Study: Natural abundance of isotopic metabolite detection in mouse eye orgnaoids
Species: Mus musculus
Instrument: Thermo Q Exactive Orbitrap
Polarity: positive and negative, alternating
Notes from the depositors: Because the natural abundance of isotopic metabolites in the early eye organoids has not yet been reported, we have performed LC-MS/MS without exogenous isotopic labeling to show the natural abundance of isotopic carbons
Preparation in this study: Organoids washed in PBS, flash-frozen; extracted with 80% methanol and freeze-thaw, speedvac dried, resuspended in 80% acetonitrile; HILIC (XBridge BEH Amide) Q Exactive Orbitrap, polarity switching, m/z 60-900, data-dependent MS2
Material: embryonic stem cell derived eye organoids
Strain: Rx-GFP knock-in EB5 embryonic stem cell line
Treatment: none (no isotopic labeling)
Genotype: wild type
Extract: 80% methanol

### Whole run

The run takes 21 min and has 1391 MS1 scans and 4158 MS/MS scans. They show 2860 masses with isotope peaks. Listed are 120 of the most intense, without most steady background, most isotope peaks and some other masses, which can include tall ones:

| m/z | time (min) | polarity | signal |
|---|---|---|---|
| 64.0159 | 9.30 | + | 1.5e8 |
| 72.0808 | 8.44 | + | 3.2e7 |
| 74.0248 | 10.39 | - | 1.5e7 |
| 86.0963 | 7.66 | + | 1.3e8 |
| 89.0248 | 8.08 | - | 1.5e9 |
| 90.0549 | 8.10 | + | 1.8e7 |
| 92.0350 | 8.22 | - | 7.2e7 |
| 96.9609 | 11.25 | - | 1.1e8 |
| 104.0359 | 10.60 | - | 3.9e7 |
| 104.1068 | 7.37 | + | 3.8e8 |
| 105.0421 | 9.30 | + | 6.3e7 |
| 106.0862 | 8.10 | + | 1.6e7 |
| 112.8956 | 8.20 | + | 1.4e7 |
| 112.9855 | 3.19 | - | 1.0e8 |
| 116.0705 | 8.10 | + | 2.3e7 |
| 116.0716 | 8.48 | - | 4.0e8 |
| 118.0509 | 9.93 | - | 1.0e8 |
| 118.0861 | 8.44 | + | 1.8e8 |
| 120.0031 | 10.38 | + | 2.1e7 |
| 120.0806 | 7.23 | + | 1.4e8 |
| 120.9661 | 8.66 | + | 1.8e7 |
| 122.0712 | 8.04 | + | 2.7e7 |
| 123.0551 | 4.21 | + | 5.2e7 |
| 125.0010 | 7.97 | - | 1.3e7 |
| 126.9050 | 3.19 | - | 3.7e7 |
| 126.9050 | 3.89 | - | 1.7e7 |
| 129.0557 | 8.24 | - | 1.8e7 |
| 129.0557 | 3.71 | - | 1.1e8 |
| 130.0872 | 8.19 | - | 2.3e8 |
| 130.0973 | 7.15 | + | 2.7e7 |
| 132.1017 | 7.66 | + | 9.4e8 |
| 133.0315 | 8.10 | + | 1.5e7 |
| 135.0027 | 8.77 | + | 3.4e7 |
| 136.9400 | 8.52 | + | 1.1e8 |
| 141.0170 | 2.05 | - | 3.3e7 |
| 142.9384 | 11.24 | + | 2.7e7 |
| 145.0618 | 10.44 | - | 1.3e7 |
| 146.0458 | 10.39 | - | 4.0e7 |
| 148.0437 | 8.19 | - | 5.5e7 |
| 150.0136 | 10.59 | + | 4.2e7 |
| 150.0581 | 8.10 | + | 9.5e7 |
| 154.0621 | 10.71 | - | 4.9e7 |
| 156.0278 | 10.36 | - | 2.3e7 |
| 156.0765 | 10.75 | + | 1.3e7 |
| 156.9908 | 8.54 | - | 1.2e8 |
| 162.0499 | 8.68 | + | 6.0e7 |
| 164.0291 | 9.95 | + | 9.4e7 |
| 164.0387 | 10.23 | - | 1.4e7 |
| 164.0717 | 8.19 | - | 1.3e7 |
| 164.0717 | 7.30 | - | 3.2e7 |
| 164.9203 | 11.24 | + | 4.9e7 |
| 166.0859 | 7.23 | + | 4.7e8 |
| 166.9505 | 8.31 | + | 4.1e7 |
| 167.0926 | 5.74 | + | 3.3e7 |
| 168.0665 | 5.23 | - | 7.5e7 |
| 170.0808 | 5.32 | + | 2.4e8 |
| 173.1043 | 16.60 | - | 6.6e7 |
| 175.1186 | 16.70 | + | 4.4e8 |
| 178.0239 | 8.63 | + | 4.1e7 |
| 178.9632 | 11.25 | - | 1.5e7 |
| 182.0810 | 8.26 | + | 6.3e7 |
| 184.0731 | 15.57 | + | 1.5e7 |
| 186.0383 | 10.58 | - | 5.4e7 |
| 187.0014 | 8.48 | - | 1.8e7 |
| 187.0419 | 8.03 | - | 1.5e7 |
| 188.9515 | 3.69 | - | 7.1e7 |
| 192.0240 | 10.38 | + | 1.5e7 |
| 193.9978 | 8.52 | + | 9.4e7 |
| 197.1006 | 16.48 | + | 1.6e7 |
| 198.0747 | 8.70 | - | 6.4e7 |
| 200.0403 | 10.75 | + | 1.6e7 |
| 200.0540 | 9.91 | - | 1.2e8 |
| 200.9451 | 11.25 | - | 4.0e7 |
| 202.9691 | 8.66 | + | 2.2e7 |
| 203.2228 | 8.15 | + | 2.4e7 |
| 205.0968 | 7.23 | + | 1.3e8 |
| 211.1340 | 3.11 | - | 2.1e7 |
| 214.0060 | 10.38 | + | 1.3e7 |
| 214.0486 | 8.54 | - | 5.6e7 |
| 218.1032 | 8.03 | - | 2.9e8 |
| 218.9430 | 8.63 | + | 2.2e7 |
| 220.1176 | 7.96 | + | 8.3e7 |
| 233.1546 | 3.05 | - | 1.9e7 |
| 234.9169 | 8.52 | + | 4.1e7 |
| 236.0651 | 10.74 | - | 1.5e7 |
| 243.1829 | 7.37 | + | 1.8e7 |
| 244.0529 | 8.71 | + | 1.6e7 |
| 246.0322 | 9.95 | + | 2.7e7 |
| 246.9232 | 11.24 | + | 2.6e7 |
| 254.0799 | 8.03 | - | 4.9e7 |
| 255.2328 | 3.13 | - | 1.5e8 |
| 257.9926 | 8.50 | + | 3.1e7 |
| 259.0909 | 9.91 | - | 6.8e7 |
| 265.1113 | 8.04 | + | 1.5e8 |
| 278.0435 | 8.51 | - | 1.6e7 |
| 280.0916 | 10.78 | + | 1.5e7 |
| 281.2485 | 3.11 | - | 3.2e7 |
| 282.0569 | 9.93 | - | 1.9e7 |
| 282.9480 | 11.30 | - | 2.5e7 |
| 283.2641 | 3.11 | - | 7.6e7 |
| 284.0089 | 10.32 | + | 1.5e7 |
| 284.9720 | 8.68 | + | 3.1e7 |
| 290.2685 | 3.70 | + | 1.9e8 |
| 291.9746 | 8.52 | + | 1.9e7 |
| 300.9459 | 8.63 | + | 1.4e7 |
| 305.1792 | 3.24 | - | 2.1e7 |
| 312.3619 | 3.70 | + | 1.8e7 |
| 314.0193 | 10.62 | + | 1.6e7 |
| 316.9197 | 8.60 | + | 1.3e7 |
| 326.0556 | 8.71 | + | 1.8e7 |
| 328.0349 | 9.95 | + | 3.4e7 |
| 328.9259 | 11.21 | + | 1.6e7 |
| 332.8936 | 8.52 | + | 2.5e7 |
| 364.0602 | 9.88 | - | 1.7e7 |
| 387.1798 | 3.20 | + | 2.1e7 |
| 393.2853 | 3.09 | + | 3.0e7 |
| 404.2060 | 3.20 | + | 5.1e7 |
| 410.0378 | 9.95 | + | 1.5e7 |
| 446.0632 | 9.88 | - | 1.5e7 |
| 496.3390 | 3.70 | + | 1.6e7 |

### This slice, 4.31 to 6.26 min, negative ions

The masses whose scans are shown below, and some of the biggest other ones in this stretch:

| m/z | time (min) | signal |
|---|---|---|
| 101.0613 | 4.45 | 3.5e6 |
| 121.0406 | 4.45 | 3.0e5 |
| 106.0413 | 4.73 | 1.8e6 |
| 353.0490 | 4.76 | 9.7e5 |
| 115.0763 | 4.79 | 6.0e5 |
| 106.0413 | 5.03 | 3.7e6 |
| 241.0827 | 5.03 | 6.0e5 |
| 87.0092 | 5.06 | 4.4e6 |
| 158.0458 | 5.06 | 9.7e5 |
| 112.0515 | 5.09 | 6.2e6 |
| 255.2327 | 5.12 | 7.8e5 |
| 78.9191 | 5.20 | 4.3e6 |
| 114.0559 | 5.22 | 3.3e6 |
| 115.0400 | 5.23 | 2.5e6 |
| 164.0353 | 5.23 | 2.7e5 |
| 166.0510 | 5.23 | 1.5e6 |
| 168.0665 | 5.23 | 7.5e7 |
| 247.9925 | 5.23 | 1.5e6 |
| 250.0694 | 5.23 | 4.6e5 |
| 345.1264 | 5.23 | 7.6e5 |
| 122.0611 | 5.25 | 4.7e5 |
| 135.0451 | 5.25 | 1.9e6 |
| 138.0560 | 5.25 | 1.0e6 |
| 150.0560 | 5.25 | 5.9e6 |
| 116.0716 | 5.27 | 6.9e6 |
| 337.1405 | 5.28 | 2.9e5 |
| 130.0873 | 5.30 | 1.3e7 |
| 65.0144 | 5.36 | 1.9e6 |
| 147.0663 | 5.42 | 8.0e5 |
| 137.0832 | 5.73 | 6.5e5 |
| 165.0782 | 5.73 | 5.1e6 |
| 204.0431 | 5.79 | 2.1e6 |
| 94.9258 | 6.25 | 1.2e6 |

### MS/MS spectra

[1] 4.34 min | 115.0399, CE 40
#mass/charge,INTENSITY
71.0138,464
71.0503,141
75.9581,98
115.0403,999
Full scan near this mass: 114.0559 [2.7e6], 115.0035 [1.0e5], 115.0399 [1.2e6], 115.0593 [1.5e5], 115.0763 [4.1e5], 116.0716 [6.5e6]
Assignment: Likely formula C5H8O3 ([M-H]-, ion C5H7O3-).
Fragment ions: 71.0138 C3H3O2- (C2H4O lost); 71.0503 C4H7O- (CO2 lost); 115.0403 C5H7O3- (precursor)
Chance of each structure for C5H8O3 [M-H]-: 4-methyloxetane-2-carboxylic acid, CC1CC(C(=O)O)O1 (0.27); 2-Oxopentanoic acid, CCCC(=O)C(=O)O (0.12); Hydroxyethyl acrylate, C=CC(=O)OCCO (0.05); 2-(3-methyloxiran-2-yl)acetic acid, CC1OC1CC(=O)O (in silico) (0.03); other (0.53)

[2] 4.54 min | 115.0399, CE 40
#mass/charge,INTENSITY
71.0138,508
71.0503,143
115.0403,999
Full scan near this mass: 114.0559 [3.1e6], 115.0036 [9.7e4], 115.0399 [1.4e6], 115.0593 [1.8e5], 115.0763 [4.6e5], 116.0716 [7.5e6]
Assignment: Likely formula C5H8O3 ([M-H]-, ion C5H7O3-).
Fragment ions: 71.0138 C3H3O2- (C2H4O lost); 71.0503 C4H7O- (CO2 lost); 115.0403 C5H7O3- (precursor)
Chance of each structure for C5H8O3 [M-H]-: Hydroxyethyl acrylate, C=CC(=O)OCCO (0.27); 3-hydroxycyclobutane-1-carboxylic acid, O=C(O)C1CC(O)C1 (0.10); 3-ethenoxypropanoic acid, C=COCCC(=O)O (0.08); allyl lactate, C=COC(=O)C(C)O (0.06); 4-methyloxetane-2-carboxylic acid, CC1CC(C(=O)O)O1 (0.05); other (0.44)

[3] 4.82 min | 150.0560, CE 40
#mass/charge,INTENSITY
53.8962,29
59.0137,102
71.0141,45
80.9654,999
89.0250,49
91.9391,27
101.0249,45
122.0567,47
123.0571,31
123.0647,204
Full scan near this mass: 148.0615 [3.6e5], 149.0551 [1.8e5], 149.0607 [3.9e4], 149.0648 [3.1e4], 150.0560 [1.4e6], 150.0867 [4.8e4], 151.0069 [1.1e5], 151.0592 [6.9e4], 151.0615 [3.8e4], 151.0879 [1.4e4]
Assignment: Composition C8H8NO2-; not identified further. Another ion of the same compound would help confirm this. Some main peaks are unassigned, so the spectrum may be mixed.

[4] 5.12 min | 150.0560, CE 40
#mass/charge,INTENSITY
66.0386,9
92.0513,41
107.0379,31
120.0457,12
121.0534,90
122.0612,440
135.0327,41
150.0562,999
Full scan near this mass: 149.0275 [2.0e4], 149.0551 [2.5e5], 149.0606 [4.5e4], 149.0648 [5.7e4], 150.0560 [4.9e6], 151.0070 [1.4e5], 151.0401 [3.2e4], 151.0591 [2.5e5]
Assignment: Composition C8H8NO2-; not identified further.
Fragment ions: 92.0513 C6H6N- (C2H2O2 lost); 121.0534 C7H7NO-•; 122.0612 C7H8NO- (CO lost); 150.0562 C8H8NO2- (precursor)

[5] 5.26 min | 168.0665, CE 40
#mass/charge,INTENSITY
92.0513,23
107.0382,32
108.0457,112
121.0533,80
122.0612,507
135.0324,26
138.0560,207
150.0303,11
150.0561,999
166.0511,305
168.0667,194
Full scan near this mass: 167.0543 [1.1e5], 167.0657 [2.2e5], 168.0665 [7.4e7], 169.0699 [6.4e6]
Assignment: Neutral formula C8H11NO3 ([M-H]-); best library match pyridoxine, SMILES Cc1ncc(CO)c(CO)c1O. Isomers are not excluded.
Fragment ions: 108.0457 C6H6NO- (C2H4O2 lost); 122.0612 C7H8NO- (CH2O2 lost); 138.0560 C7H8NO2- (CH2O lost); 150.0561 C8H8NO2- (H2O lost); 168.0667 C8H10NO3- (precursor)

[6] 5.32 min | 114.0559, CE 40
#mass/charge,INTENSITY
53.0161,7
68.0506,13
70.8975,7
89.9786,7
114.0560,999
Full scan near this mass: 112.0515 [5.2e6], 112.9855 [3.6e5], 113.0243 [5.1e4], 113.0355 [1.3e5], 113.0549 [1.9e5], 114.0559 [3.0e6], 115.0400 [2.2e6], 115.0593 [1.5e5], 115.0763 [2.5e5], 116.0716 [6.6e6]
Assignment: Composition C5H8NO2-; not identified further.

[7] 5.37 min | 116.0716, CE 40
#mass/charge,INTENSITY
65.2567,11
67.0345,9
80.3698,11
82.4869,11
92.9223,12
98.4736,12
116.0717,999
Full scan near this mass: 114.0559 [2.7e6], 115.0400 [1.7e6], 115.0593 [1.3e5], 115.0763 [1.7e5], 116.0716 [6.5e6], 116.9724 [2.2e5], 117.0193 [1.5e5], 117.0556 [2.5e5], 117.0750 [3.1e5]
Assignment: Composition C5H10NO2-; not identified further. This scan alone may not settle the call.

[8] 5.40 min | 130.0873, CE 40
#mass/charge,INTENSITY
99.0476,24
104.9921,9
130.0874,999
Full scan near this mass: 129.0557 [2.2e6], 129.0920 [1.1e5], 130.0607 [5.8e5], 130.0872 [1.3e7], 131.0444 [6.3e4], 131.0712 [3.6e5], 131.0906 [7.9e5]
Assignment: Composition C6H12NO2-; not identified further. This scan alone may not settle the call.

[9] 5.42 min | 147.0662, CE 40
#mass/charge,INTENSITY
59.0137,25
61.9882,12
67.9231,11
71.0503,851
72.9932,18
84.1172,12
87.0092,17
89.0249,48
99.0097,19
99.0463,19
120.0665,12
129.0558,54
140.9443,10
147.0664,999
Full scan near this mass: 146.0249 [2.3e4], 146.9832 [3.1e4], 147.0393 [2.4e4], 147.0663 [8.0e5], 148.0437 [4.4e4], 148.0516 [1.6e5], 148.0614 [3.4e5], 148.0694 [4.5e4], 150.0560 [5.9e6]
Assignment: Composition C6H11O4-; not identified further.
Fragment ions: 71.0503 C4H7O- (C2H4O3 lost); 89.0249 C3H5O3- (C3H6O lost); 129.0558 C6H9O3- (H2O lost); 147.0664 C6H11O4- (precursor)

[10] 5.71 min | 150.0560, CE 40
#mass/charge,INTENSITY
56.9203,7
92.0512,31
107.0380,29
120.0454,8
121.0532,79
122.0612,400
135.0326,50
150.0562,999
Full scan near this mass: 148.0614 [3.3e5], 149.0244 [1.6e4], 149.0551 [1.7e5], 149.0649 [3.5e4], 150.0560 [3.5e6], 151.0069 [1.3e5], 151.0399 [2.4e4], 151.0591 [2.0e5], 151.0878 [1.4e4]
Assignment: This mass peaks at the same time as that of scan 5, and together they fit one molecule, C8H11NO3, as [M-H]- there and [M-H-H2O]- here. So this ion is probably C8H8NO2-.
Fragment ions: 92.0512 C6H6N- (C2H2O2 lost); 121.0532 C7H7NO-•; 122.0612 C7H8NO- (CO lost); 135.0326 C7H5NO2-•; 150.0562 C8H8NO2- (precursor)

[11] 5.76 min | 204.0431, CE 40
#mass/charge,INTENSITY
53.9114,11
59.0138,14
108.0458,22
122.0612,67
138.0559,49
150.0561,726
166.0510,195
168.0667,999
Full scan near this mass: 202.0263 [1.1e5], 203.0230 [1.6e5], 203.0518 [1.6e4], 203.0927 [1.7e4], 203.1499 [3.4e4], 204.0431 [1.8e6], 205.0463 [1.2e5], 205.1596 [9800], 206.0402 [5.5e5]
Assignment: Composition C8H11ClNO3-; not identified further.
Fragment ions: 122.0612 C7H8NO- (CH3ClO2 lost); 138.0559 C7H8NO2- (CH3ClO lost); 150.0561 C8H8NO2-; 168.0667 C8H10NO3- (HCl lost)

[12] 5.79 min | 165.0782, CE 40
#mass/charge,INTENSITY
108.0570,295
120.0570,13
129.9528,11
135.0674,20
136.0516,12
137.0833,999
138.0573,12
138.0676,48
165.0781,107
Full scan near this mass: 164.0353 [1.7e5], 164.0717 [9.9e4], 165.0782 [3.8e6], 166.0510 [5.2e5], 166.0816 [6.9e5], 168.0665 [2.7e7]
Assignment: [M-H]- of C7H10N4O; best candidate, uncertain: 4-amino-5-formamidomethyl-2-methylpyrimidine, Cc1ncc(CNC=O)c(N)n1.
Fragment ions: 108.0570 C5H6N3- (C2H3NO lost); 137.0833 C6H9N4- (CO lost); 138.0676 C6H8N3O- (HCN lost); 165.0781 C7H9N4O- (precursor)
Chance of each structure for C7H10N4O [M-H]-: 4-amino-5-formamidomethyl-2-methylpyrimidine, Cc1ncc(CNC=O)c(N)n1 (0.51); other (0.49)

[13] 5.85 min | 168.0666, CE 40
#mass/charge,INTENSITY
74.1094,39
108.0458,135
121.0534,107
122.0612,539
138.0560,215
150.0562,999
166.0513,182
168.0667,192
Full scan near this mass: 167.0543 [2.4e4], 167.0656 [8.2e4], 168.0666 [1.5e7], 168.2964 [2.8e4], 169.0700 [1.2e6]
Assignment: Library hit: pyridoxine; C8H11NO3; [M-H]-; Cc1ncc(CO)c(CO)c1O.
Fragment ions: 108.0458 C6H6NO- (C2H4O2 lost); 121.0534 C7H7NO-•; 122.0612 C7H8NO- (CH2O2 lost); 138.0560 C7H8NO2- (CH2O lost); 150.0562 C8H8NO2- (H2O lost); 168.0667 C8H10NO3- (precursor)

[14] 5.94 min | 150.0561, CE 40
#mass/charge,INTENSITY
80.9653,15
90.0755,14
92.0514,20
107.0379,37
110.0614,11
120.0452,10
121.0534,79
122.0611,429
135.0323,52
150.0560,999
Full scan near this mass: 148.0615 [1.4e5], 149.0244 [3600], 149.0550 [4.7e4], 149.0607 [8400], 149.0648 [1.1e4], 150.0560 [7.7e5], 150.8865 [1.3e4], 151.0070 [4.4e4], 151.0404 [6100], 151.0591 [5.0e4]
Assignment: This mass peaks at the same time as that of scan 5, and the two masses fit one molecule, C8H11NO3, as [M-H]- there and [M-H-H2O]- here. The ion is then C8H8NO2-.
Fragment ions: 92.0514 C6H6N- (C2H2O2 lost); 121.0534 C7H7NO-•; 122.0611 C7H8NO- (CO lost); 135.0323 C7H5NO2-•; 150.0560 C8H8NO2- (precursor)

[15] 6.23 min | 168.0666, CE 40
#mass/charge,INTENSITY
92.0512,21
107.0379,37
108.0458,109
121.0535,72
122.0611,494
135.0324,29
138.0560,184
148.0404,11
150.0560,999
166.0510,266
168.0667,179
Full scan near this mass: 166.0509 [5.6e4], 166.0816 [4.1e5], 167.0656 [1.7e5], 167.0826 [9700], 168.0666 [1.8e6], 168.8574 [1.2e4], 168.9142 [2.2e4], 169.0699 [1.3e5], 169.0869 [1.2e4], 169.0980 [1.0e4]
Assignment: Neutral formula C8H11NO3 ([M-H]-); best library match pyridoxine, SMILES Cc1ncc(CO)c(CO)c1O. No standard was run, so an isomer is possible.
Fragment ions: 108.0458 C6H6NO- (C2H4O2 lost); 122.0611 C7H8NO- (CH2O2 lost); 138.0560 C7H8NO2- (CH2O lost); 150.0560 C8H8NO2- (H2O lost); 168.0667 C8H10NO3- (precursor)

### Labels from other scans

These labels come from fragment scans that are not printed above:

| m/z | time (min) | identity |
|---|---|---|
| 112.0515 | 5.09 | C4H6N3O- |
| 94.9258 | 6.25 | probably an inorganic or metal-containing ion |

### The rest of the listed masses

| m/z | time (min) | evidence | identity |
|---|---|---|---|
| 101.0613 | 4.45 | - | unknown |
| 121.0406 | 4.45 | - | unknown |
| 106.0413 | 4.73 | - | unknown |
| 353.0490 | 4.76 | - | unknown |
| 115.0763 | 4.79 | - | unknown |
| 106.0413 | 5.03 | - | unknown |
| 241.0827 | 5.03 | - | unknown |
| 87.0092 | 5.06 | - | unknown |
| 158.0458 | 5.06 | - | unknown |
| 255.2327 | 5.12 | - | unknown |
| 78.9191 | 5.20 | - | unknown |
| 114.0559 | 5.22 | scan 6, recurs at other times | probably C5H8NO2- (perhaps background, or a peak's tail) |
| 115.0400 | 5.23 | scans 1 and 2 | probably C5H8O3 [M-H]- |
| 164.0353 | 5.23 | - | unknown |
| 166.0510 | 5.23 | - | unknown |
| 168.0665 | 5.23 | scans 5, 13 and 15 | putatively pyridoxine, C8H11NO3 [M-H]- |
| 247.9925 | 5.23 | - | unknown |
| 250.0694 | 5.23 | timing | probably [M-H+CH3COONa]- of the molecule that gives 168.0665 (putatively pyridoxine) |
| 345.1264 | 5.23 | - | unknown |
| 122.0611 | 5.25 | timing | probably an in-source fragment of the molecule that gives 168.0665 (putatively pyridoxine) |
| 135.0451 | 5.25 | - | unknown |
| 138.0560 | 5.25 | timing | probably an in-source fragment of the molecule that gives 168.0665 (putatively pyridoxine) |
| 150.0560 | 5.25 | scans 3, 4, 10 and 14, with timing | probably [M-H-H2O]- of the molecule that gives 168.0665 (putatively pyridoxine) |
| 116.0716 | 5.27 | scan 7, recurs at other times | probably C5H10NO2- (perhaps background, or a peak's tail) |
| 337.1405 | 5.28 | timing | probably [2M-H]- of the molecule that gives 168.0665 (putatively pyridoxine) |
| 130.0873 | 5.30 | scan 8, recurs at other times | probably C6H12NO2- (perhaps background, or a peak's tail) |
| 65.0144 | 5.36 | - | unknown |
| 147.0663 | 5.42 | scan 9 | C6H11O4- |
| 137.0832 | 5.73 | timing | probably an in-source fragment of the molecule that gives 165.0782 (tentatively 4-amino-5-formamidomethyl-2-methylpyrimidine) |
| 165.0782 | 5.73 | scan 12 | tentatively 4-amino-5-formamidomethyl-2-methylpyrimidine, C7H10N4O [M-H]- |
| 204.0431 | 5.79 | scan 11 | C8H11ClNO3- |

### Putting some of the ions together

- At 5.23 min, 6 masses probably come from one molecule, putatively pyridoxine (C8H11NO3): 168.0665 [M-H]-, 250.0694 [M-H+CH3COONa]-, 150.0560 [M-H-H2O]-, 337.1405 [2M-H]-, 122.0611 fragment and 138.0560 fragment.
- At 5.73 min, 2 masses probably come from one molecule, tentatively 4-amino-5-formamidomethyl-2-methylpyrimidine (C7H10N4O): 165.0782 [M-H]- and 137.0832 fragment.